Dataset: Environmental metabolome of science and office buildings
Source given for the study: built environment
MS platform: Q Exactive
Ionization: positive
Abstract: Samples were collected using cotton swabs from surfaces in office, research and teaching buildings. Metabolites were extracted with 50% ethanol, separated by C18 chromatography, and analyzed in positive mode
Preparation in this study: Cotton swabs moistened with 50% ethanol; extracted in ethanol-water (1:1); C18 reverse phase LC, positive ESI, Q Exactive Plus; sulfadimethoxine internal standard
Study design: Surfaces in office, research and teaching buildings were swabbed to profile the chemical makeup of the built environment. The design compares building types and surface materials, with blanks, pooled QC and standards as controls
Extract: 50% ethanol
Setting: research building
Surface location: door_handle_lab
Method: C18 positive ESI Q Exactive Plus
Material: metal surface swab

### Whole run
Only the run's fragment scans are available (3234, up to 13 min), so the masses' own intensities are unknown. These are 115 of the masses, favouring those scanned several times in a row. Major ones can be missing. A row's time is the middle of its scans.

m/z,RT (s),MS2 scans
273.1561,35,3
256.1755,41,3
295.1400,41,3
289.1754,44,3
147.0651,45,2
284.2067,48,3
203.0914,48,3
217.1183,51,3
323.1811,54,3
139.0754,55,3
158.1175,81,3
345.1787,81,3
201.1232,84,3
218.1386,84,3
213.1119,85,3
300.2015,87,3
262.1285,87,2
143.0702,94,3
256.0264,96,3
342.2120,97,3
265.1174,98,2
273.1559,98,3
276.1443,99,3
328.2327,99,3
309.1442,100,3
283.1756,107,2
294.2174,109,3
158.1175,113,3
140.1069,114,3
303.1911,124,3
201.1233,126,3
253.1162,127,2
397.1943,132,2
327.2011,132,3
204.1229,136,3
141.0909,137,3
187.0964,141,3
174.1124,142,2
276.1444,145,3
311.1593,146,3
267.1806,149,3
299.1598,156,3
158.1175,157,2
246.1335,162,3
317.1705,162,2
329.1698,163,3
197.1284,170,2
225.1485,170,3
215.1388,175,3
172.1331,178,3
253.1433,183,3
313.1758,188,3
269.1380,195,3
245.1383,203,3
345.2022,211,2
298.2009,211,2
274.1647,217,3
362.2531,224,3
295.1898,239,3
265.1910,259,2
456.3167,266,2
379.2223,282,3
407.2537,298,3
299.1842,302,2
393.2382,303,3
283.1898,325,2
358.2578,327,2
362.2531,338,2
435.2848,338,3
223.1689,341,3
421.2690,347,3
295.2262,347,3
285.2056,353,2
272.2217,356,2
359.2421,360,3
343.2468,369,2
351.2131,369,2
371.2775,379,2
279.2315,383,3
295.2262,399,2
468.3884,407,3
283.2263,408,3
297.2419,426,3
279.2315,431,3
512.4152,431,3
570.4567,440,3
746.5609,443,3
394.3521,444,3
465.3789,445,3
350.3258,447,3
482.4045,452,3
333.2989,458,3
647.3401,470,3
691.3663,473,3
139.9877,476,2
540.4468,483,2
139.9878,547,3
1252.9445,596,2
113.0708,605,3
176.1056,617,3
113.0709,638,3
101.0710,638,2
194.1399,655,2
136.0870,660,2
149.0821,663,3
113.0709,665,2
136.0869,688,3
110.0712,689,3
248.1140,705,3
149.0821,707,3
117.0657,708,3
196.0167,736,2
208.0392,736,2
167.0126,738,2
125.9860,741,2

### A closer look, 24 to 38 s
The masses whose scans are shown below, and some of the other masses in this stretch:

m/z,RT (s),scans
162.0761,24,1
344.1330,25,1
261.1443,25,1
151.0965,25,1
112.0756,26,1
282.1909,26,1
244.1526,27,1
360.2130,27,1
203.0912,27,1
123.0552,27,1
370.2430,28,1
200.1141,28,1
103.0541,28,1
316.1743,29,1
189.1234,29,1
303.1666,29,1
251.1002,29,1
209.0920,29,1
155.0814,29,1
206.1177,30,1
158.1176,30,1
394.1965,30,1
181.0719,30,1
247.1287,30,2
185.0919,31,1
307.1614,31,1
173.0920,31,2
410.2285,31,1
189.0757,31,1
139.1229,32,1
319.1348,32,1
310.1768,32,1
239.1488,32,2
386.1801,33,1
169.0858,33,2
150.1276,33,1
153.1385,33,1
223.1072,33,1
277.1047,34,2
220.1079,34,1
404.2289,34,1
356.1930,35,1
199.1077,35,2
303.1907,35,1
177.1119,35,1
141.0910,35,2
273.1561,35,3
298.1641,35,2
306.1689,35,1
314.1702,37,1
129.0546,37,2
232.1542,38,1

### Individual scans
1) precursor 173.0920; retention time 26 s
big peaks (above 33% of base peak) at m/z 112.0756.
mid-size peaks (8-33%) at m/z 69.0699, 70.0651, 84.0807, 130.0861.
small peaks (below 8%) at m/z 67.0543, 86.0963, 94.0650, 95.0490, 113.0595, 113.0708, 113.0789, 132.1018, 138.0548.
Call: Composition C7H13N2O3+; not identified further. Confidence 0.99.
Assigned peaks: 67.0543 C5H7+ loss of C2H6N2O3 | 69.0699 C5H9+ loss of C2H4N2O3 | 70.0651 C4H8N+ loss of C3H5NO3 | 84.0807 C5H10N+ loss of C2H3NO3 | 86.0963 C5H12N+ loss of C2HNO3 | 112.0756 C6H10NO+ loss of CH3NO2 | 113.0595 C6H9O2+ loss of CH4N2O | 113.0708 C5H9N2O+ loss of C2H4O2 | 130.0861 C6H12NO2+ loss of HNCO

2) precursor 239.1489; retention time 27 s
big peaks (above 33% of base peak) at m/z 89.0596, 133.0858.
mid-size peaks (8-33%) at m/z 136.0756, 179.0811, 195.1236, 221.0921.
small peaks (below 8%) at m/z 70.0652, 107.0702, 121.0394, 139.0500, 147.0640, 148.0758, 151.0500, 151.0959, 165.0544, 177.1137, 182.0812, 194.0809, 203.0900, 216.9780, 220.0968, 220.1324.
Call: [M+H]+ of C10H22O6, probably pentaethylene glycol, OCCOCCOCCOCCOCCO. This scan alone may not settle the call. Confidence 0.74.
Assigned peaks: 89.0596 C4H9O2+ (piece *CCOCCO) | 133.0858 C6H13O3+ (piece *CCOCCOCCO) | 151.0959 C6H15O4+ (piece *OCCOCCOCCO)
Candidates for C10H22O6 [M+H]+, with the chance of each: pentaethylene glycol, OCCOCCOCCOCCOCCO, p=0.74 | something else, p=0.26

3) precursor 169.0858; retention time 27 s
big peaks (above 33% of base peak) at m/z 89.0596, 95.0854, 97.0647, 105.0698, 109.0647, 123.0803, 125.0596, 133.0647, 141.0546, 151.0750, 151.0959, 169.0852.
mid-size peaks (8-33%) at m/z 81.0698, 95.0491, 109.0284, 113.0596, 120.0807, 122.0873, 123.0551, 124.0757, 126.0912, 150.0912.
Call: Precursor ion composition C9H13O3+; no structure assigned.
Assigned peaks: 81.0698 C6H9+ loss of C3H4O3 | 89.0596 C4H9O2+ loss of C5H4O | 95.0491 C6H7O+ loss of C3H6O2 | 95.0854 C7H11+ loss of C2H2O3 | 97.0647 C6H9O+ loss of C3H4O2 | 105.0698 C8H9+ loss of CH2O2 + H2O | 109.0284 C6H5O2+ loss of C3H8O | 109.0647 C7H9O+ loss of C2H4O2 | 113.0596 C6H9O2+ loss of C3H4O | 123.0803 C8H11O+ loss of CH2O2 | 125.0596 C7H9O2+ loss of C2H4O | 133.0647 C9H9O+ loss of 2 H2O | 141.0546 C7H9O3+ loss of C2H4 | 151.0750 C9H11O2+ loss of H2O | 169.0852 C9H13O3+ (precursor)

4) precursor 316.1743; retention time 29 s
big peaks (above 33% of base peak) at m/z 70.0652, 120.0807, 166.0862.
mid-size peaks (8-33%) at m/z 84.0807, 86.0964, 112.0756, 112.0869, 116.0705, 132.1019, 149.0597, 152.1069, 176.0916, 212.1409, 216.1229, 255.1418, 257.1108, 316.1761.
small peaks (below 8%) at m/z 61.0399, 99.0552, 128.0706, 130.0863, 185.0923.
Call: Ion formula probably C15H26NO6+. This spectrum alone may not be enough to confirm it. Confidence 0.73.
Assigned peaks: 149.0597 C9H9O2+ | 152.1069 C9H14NO+ loss of C6H12O5 | 166.0862 C9H12NO2+ loss of C6H14O4 | 176.0916 C7H14NO4+ loss of C8H12O2 | 216.1229 C10H18NO4+ loss of C5H8O2 | 316.1761 C15H26NO6+ (precursor)

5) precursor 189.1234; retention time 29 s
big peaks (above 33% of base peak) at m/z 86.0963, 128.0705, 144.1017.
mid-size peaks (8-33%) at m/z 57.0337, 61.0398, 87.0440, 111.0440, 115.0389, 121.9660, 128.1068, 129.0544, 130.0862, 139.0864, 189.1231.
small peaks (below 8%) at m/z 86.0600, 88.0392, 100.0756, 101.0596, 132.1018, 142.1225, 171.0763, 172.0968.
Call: Ion C8H17N2O3+, likely [M+H]+ of C8H16N2O3; structure open. Confidence 1.00.
Assigned peaks: 57.0337 C3H5O+ loss of C5H12N2O2 | 86.0600 C4H8NO+ loss of C4H9NO2 | 86.0963 C5H12N+ loss of C3H5NO3 | 87.0440 C4H7O2+ loss of C4H10N2O | 88.0392 C3H6NO2+ loss of C5H11NO | 100.0756 C5H10NO+ loss of C3H7NO2 | 101.0596 C5H9O2+ loss of C3H8N2O | 111.0440 C6H7O2+ | 115.0389 C5H7O3+ loss of C3H10N2 | 128.0705 C6H10NO2+ loss of C2H7NO | 128.1068 C7H14NO+ loss of CH3NO2 | 129.0544 C6H9O3+ loss of C2H8N2 | 130.0862 C6H12NO2+ loss of C2H5NO | 132.1018 C6H14NO2+ loss of C2H3NO | 139.0864 C7H11N2O+ | 144.1017 C7H14NO2+ loss of CH3NO | 172.0968 C8H14NO3+ loss of NH3 | 189.1231 C8H17N2O3+ (precursor)
Candidates for C8H16N2O3 [M+H]+, with the chance of each: Gly-Leu, CC(C)CC(NC(=O)CN)C(=O)O, p=0.17 | something else, p=0.83

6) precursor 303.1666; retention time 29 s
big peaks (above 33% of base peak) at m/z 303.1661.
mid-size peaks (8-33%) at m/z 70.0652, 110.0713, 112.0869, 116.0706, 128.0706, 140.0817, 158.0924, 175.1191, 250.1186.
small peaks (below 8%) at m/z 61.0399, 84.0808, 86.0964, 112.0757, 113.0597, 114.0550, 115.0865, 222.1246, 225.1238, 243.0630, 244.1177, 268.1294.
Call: Ion C12H23N4O5+, likely [M+H]+ of C12H22N4O5; structure open. Confidence 0.81. Likely class: Carboxylic acids and derivatives.
Assigned peaks: 70.0652 C4H8N+ | 84.0808 C5H10N+ | 86.0964 C5H12N+ | 110.0713 C5H8N3+ loss of C7H15NO5 | 112.0757 C6H10NO+ loss of C6H13N3O4 | 112.0869 C5H10N3+ loss of C7H13NO5 | 113.0597 C6H9O2+ loss of C6H14N4O3 | 114.0550 C5H8NO2+ loss of C7H15N3O3 | 115.0865 C5H11N2O+ loss of C7H12N2O4 | 116.0706 C5H10NO2+ loss of C7H13N3O3 | 128.0706 C6H10NO2+ loss of C6H13N3O3 | 140.0817 C6H10N3O+ loss of C6H13NO4 | 158.0924 C6H12N3O2+ loss of C6H11NO3 | 175.1191 C6H15N4O2+ loss of C6H8O3 | 225.1238 C11H17N2O3+ loss of CH6N2O2 | 244.1177 C11H18NO5+ loss of CH5N3 | 250.1186 C12H16N3O3+ loss of 2 H2O + NH3 | 268.1294 C12H18N3O4+ loss of H2O + NH3 | 303.1661 C12H23N4O5+ (precursor)
Candidates for C12H22N4O5 [M+H]+, with the chance of each: N=C(N)NCCCC(NC(=O)CCCCC(=O)O)C(=O)O (in silico), p=0.13 | something else, p=0.87

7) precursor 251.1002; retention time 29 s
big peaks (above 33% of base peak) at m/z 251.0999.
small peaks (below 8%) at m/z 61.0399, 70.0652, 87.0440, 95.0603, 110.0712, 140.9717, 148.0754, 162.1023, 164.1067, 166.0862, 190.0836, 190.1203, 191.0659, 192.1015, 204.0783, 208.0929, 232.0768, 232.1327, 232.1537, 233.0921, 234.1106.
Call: Composition C10H16N2NaO4+; not identified further. This ion alone may not settle the call.

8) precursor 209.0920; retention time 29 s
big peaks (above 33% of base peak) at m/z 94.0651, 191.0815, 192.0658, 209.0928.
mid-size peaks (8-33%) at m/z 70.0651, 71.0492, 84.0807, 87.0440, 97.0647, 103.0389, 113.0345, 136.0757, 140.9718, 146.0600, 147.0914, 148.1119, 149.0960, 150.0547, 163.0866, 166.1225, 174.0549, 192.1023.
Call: C10H12N2O3, seen as [M+H]+; assigned to Kynurenine, Nc1ccccc1C(=O)CC(N)C(=O)O. Confidence 1.00.
Assigned peaks: 70.0651 C4H8N+ loss of C6H5NO3 | 71.0492 C4H7O+ loss of C6H6N2O2 | 84.0807 C5H10N+ loss of C5H3NO3 | 87.0440 C4H7O2+ loss of C6H6N2O | 94.0651 C6H8N+ (piece *c1ccccc1N) | 97.0647 C6H9O+ loss of C4H4N2O2 | 103.0389 C4H7O3+ loss of C6H6N2 | 113.0345 C4H5N2O2+ loss of C6H8O | 136.0757 C8H10NO+ (piece *CC(=O)c1ccccc1N) | 146.0600 C9H8NO+ loss of CH5NO2 | 147.0914 C9H11N2+ loss of CH2O3 | 150.0547 C8H8NO2+ loss of C2H5NO | 163.0866 C9H11N2O+ loss of CH2O2 | 174.0549 C10H8NO2+ loss of H2O + NH3 | 191.0815 C10H11N2O2+ loss of H2O | 192.0658 C10H10NO3+ loss of NH3 | 209.0928 C10H13N2O3+ (precursor)
Candidates for C10H12N2O3 [M+H]+, with the chance of each: Kynurenine, Nc1ccccc1C(=O)CC(N)C(=O)O, p=1.00 | something else, p=0.00

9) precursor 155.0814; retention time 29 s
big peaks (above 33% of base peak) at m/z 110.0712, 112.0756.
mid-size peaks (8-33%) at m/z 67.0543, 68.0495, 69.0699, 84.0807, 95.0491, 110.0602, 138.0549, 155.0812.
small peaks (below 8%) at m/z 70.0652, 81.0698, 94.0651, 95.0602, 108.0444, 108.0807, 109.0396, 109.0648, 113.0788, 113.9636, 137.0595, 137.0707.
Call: Ion C7H11N2O2+, likely [M+H]+ of C7H10N2O2; structure open. Confidence 0.81.
Assigned peaks: 67.0543 C5H7+ loss of C2H4N2O2 | 68.0495 C4H6N+ loss of C3H5NO2 | 69.0699 C5H9+ loss of C2H2N2O2 | 84.0807 C5H10N+ loss of C2HNO2 | 95.0491 C6H7O+ loss of CH4N2O | 110.0602 C6H8NO+ loss of CH3NO | 112.0756 C6H10NO+ loss of HNCO | 138.0549 C7H8NO2+ loss of NH3 | 155.0812 C7H11N2O2+ (precursor)

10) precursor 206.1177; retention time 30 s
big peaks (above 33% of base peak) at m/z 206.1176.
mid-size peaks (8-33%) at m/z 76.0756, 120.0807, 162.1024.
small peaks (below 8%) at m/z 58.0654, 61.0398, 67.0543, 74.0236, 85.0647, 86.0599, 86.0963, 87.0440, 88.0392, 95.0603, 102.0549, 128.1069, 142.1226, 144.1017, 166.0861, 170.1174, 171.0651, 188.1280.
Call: Ion formula probably C12H16NO2+. Confidence 0.81.
Assigned peaks: 58.0654 C3H8N+ loss of C9H8O2 | 67.0543 C5H7+ loss of C7H9NO2 | 74.0236 C2H4NO2+ loss of C10H12 | 76.0756 C3H10NO+ loss of C9H6O | 85.0647 C5H9O+ loss of C7H7NO | 86.0599 C4H8NO+ loss of C8H8O | 86.0963 C5H12N+ loss of C7H4O2 | 87.0440 C4H7O2+ loss of C8H9N | 88.0392 C3H6NO2+ loss of C9H10 | 102.0549 C4H8NO2+ loss of C8H8 | 120.0807 C8H10N+ loss of C4H6O2 | 166.0861 C9H12NO2+ loss of C3H4 | 206.1176 C12H16NO2+ (precursor)

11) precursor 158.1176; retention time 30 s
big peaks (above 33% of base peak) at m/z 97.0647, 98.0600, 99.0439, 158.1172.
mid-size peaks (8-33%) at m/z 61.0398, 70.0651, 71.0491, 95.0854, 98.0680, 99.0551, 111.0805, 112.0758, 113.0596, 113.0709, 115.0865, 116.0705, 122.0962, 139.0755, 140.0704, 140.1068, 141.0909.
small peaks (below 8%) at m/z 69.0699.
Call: Composition C8H16NO2+; not identified further. Confidence 0.98.
Assigned peaks: 69.0699 C5H9+ loss of C3H7NO2 | 70.0651 C4H8N+ loss of C4H8O2 | 71.0491 C4H7O+ loss of C4H9NO | 95.0854 C7H11+ loss of CH5NO2 | 97.0647 C6H9O+ loss of C2H7NO | 98.0600 C5H8NO+ loss of C3H8O | 99.0439 C5H7O2+ loss of C3H9N | 111.0805 C7H11O+ loss of CH5NO | 112.0758 C6H10NO+ loss of C2H6O | 113.0596 C6H9O2+ loss of C2H7N | 116.0705 C5H10NO2+ loss of C3H6 | 122.0962 C8H12N+ loss of 2 H2O | 140.1068 C8H14NO+ loss of H2O | 141.0909 C8H13O2+ loss of NH3 | 158.1172 C8H16NO2+ (precursor)

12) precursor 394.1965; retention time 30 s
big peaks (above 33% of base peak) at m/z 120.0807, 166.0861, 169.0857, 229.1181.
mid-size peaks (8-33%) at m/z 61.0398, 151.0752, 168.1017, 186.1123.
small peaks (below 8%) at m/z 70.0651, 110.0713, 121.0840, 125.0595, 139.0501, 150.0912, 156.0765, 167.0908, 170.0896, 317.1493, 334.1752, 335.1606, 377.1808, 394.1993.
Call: Ion C19H28N3O6+, likely [M+H]+ of C19H27N3O6; structure open. Confidence 0.83.
Assigned peaks: 70.0651 C4H8N+ | 120.0807 C8H10N+ | 125.0595 C7H9O2+ | 139.0501 C6H7N2O2+ | 150.0912 C9H12NO+ | 151.0752 C9H11O2+ | 156.0765 C6H10N3O2+ | 166.0861 C9H12NO2+ | 168.1017 C9H14NO2+ | 169.0857 C9H13O3+ | 186.1123 C9H16NO3+ | 229.1181 C10H17N2O4+ loss of C9H11NO2 | 317.1493 C17H21N2O4+ loss of C2H7NO2 | 335.1606 C17H23N2O5+ loss of C2H5NO | 394.1993 C19H28N3O6+ (precursor)
Candidates for C19H27N3O6 [M+H]+, with the chance of each: Asp-Ile-Phe, CCC(C)C(NC(=O)C(N)CC(=O)O)C(=O)NC(Cc1ccccc1)C(=O)O, p=0.06 | Asp-Leu-Phe, CC(C)CC(NC(=O)C(N)CC(=O)O)C(=O)NC(Cc1ccccc1)C(=O)O, p=0.06 | Glu-Val-Phe, CC(C)C(NC(=O)C(N)CCC(=O)O)C(=O)NC(Cc1ccccc1)C(=O)O, p=0.05 | Val-Glu-Phe, CC(C)C(N)C(=O)NC(CCC(=O)O)C(=O)NC(Cc1ccccc1)C(=O)O, p=0.03 | something else, p=0.80

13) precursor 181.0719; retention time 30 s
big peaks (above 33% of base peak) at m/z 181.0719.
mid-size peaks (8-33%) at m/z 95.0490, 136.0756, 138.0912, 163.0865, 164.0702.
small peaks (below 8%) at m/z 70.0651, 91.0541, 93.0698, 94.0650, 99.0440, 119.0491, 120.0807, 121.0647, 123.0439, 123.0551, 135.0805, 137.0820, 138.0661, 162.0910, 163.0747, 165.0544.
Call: Ion formula probably C7H9N4O2+. This spectrum alone may not be enough to confirm it.

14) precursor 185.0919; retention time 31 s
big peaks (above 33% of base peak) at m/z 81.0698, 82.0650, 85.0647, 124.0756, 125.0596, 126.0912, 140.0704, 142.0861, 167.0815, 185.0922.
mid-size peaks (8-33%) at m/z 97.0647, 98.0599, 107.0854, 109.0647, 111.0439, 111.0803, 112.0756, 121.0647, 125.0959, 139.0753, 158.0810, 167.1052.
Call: Ion C8H13N2O3+, likely [M+H]+ of C8H12N2O3; structure open. Confidence 0.85.
Assigned peaks: 81.0698 C6H9+ loss of C2H4N2O3 | 82.0650 C5H8N+ loss of C3H5NO3 | 85.0647 C5H9O+ loss of C3H4N2O2 | 97.0647 C6H9O+ loss of C2H4N2O2 | 98.0599 C5H8NO+ loss of C3H5NO2 | 109.0647 C7H9O+ loss of CH4N2O2 | 111.0439 C6H7O2+ loss of C2H6N2O | 111.0803 C7H11O+ loss of CH2N2O2 | 112.0756 C6H10NO+ loss of C2H3NO2 | 124.0756 C7H10NO+ loss of CH3NO2 | 125.0596 C7H9O2+ loss of CH4N2O | 126.0912 C7H12NO+ loss of CHNO2 | 140.0704 C7H10NO2+ loss of CH3NO | 142.0861 C7H12NO2+ loss of HNCO | 158.0810 C7H12NO3+ loss of HCN | 167.0815 C8H11N2O2+ loss of H2O | 185.0922 C8H13N2O3+ (precursor)
Candidates for C8H12N2O3 [M+H]+, with the chance of each: barbital, CCC1(CC)C(=O)NC(=O)NC1=O, p=0.46 | 2,7-dioxoheptylideneurea, NC(=O)N=CC(=O)CCCCC=O, p=0.05 | 5-butyl-1,3-diazinane-2,4,6-trione, CCCCC1C(=O)NC(=O)NC1=O, p=0.04 | something else, p=0.45

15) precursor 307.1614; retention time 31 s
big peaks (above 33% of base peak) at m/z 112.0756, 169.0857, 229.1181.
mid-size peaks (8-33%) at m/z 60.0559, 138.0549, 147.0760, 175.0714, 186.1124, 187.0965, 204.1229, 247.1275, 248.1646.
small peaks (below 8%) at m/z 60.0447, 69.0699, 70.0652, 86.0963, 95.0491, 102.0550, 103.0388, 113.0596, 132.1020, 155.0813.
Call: Low-mass fragments fit 155.0813 C7H11N2O2+, 147.0760 C5H11N2O3+, 138.0549 C7H8NO2+, 132.1020 C6H14NO2+, 113.0596 C6H9O2+, 112.0756 C6H10NO+, 103.0388 C4H7O3+, 102.0550 C4H8NO2+, 95.0491 C6H7O+, 86.0963 C5H12N+, 70.0652 C4H8N+, 69.0699 C5H9+, 60.0447 C2H6NO+. Formula: undetermined. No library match.

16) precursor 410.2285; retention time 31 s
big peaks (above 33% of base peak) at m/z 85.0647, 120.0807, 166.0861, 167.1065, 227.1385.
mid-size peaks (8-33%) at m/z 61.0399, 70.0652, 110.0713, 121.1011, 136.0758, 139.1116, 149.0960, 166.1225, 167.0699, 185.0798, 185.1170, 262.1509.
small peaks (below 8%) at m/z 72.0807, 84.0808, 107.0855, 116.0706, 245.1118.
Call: Formula candidates: C20H32N3O6+ 0.57. The first would be C20H31N3O6 as [M+H]+. If C20H32N3O6+: assigned ions: 227.1385 C11H19N2O3+, 185.1170 C10H17O3+, 185.0798 C9H13O4+, 167.1065 C10H15O2+, 167.0699 C9H11O3+, 166.1225 C10H16NO+, 166.0861 C9H12NO2+, 149.0960 C10H13O+, 139.1116 C9H15O+, 136.0758 C8H10NO+, 121.1011 C9H13+, 120.0807 C8H10N+, 116.0706 C5H10NO2+, 110.0713 C5H8N3+, 107.0855 C8H11+, 85.0647 C5H9O+, 84.0808 C5H10N+, 72.0807 C4H10N+, 70.0652 C4H8N+. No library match.

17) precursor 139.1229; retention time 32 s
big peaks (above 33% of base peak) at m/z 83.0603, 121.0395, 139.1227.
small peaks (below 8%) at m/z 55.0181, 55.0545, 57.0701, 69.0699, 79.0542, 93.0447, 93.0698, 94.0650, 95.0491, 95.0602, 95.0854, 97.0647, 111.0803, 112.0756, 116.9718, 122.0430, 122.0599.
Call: Ion formula probably C8H15N2+.

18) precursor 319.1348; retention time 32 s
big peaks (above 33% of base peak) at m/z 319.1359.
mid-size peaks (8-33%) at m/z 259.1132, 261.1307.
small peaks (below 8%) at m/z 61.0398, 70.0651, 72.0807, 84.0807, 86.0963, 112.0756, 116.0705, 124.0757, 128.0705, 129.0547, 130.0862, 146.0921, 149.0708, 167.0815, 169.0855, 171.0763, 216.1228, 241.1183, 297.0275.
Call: Mass differences fit C2H4O2 to 259.1132. Low-mass fragments fit 146.0921 C5H12N3O2+, 129.0547 C6H9O3+, 116.0705 C5H10NO2+, 112.0756 C6H10NO+, 86.0963 C5H12N+, 84.0807 C5H10N+, 72.0807 C4H10N+, 70.0651 C4H8N+. Possible markers: 86.0963 (leucine or isoleucine immonium), 70.0651 (proline immonium). Formula: undetermined. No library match.

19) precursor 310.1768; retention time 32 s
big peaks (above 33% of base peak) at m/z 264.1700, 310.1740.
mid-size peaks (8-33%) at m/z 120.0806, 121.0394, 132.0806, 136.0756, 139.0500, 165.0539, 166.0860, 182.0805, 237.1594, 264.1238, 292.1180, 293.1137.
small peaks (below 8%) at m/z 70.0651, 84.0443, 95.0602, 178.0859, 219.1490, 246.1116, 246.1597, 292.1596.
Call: Low-mass fragments fit 139.0500 C6H7N2O2+, 136.0756 C8H10NO+, 132.0806 C9H10N+, 120.0806 C8H10N+, 95.0602 C5H7N2+, 84.0443 C4H6NO+, 70.0651 C4H8N+. Possible markers: 136.0756 (tyrosine immonium), 120.0806 (phenylalanine immonium). Formula: undetermined. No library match.

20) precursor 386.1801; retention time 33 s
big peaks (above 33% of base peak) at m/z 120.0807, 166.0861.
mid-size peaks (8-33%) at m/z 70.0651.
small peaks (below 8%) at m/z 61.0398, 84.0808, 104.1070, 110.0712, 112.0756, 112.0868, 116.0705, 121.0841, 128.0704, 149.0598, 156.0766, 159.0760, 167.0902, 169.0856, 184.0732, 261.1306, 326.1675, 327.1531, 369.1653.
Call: Ion formula probably C18H28NO8+. Confidence 0.59.
Assigned peaks: 70.0651 C4H8N+ | 104.1070 C5H14NO+ | 116.0705 C5H10NO2+ | 120.0807 C8H10N+ | 128.0704 C6H10NO2+ | 149.0598 C9H9O2+ | 166.0861 C9H12NO2+

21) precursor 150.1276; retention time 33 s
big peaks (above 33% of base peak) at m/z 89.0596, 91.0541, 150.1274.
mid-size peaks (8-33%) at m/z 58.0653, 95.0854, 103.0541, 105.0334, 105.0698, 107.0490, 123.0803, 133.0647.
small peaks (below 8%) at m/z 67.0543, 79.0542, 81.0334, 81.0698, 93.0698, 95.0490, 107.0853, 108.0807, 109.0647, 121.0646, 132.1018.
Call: Composition C10H16N+; not identified further. Confidence 0.99.
Assigned peaks: 58.0653 C3H8N+ loss of C7H8 | 67.0543 C5H7+ loss of C5H9N | 79.0542 C6H7+ loss of C4H9N | 81.0698 C6H9+ loss of C4H7N | 91.0541 C7H7+ loss of C3H9N | 93.0698 C7H9+ loss of C3H7N | 95.0854 C7H11+ loss of C3H5N | 105.0698 C8H9+ loss of C2H7N | 107.0853 C8H11+ loss of C2H5N | 108.0807 C7H10N+ loss of C3H6 | 150.1274 C10H16N+ (precursor)

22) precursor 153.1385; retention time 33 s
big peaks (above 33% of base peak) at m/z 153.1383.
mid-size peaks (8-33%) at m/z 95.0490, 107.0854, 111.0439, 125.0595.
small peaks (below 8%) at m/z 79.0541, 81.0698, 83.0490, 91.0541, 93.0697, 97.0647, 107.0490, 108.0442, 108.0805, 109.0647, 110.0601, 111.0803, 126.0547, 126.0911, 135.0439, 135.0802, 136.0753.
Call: Ion formula probably C9H17N2+.

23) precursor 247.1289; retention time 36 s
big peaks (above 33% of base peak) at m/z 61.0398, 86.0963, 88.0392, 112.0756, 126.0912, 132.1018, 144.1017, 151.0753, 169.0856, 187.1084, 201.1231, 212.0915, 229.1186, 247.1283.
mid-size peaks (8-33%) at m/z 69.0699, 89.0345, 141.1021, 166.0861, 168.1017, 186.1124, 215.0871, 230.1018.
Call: [M+H]+ of C10H18N2O5; a weak lead is aspartylleucine, CC(C)CC(NC(=O)C(N)CC(=O)O)C(=O)O or something close to it. Confidence 0.55. Likely class: Carboxylic acids and derivatives.
Assigned peaks: 69.0699 C5H9+ loss of C5H10N2O5 | 86.0963 C5H12N+ loss of C5H7NO5 | 88.0392 C3H6NO2+ loss of C7H13NO3 | 89.0345 C2H5N2O2+ loss of C8H14O3 | 112.0756 C6H10NO+ loss of C4H9NO4 | 126.0912 C7H12NO+ loss of C3H7NO4 | 132.1018 C6H14NO2+ loss of C4H5NO3 | 141.1021 C7H13N2O+ loss of C3H6O4 | 144.1017 C7H14NO2+ loss of C3H5NO3 | 151.0753 C9H11O2+ | 166.0861 C9H12NO2+ | 168.1017 C9H14NO2+ loss of CH5NO3 | 169.0856 C9H13O3+ loss of CH6N2O2 | 186.1124 C9H16NO3+ loss of CH3NO2 | 187.1084 C8H15N2O3+ loss of C2H4O2 | 201.1231 C9H17N2O3+ loss of CH2O2 | 212.0915 C10H14NO4+ loss of H2O + NH3 | 229.1186 C10H17N2O4+ loss of H2O | 230.1018 C10H16NO5+ loss of NH3 | 247.1283 C10H19N2O5+ (precursor)
Candidates for C10H18N2O5 [M+H]+, with the chance of each: aspartylleucine, CC(C)CC(NC(=O)C(N)CC(=O)O)C(=O)O, p=0.22 | Asp-Ile, CCC(C)C(NC(=O)C(N)CC(=O)O)C(=O)O, p=0.08 | something else, p=0.70

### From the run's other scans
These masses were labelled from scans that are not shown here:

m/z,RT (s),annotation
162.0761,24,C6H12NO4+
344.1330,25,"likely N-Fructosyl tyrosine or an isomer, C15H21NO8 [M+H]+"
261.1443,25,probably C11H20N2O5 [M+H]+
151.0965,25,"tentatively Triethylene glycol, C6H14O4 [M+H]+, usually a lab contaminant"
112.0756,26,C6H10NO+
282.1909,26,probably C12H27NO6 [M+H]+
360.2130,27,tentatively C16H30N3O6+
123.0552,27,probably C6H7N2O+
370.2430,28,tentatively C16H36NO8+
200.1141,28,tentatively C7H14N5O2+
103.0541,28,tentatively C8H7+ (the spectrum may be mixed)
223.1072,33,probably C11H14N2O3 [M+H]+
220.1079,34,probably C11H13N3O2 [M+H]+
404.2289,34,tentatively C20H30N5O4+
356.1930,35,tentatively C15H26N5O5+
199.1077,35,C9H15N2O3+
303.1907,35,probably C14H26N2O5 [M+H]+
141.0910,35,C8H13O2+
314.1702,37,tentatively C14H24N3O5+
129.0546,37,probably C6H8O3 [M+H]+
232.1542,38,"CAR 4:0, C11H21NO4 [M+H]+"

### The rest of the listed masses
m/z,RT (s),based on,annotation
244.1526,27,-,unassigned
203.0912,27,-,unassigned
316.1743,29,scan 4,tentatively C15H26NO6+
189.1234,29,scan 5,probably C8H16N2O3 [M+H]+
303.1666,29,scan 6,probably C12H22N4O5 [M+H]+
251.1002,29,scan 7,probably C10H16N2NaO4+
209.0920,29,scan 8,"Kynurenine, C10H12N2O3 [M+H]+"
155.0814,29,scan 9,probably C7H10N2O2 [M+H]+
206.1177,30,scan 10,tentatively C12H16NO2+
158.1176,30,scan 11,C8H16NO2+
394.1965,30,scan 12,probably C19H27N3O6 [M+H]+
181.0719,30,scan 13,tentatively C7H9N4O2+
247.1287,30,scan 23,"tentatively aspartylleucine or an isomer, C10H18N2O5 [M+H]+"
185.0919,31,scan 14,probably C8H12N2O3 [M+H]+
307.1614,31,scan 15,unassigned
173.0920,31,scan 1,C7H13N2O3+
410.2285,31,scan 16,unassigned
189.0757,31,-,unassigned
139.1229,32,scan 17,tentatively C8H15N2+
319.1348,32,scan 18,unassigned
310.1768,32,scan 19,unassigned
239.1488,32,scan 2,"likely pentaethylene glycol, C10H22O6 [M+H]+, usually a lab contaminant"
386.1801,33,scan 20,tentatively C18H28NO8+
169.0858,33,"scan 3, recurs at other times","C9H13O3+ (perhaps background, or a peak's tail)"
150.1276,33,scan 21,C10H16N+
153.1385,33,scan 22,tentatively C9H17N2+
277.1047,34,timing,"probably [M+K]+ of the molecule that gives 239.1488 (likely pentaethylene glycol), usually a lab contaminant"
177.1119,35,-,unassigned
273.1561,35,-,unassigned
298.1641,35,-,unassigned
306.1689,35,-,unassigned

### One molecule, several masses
- At 32 s, 2 masses probably come from one molecule, likely pentaethylene glycol (C10H22O6), usually a lab contaminant: 239.1488 [M+H]+ and 277.1047 [M+K]+.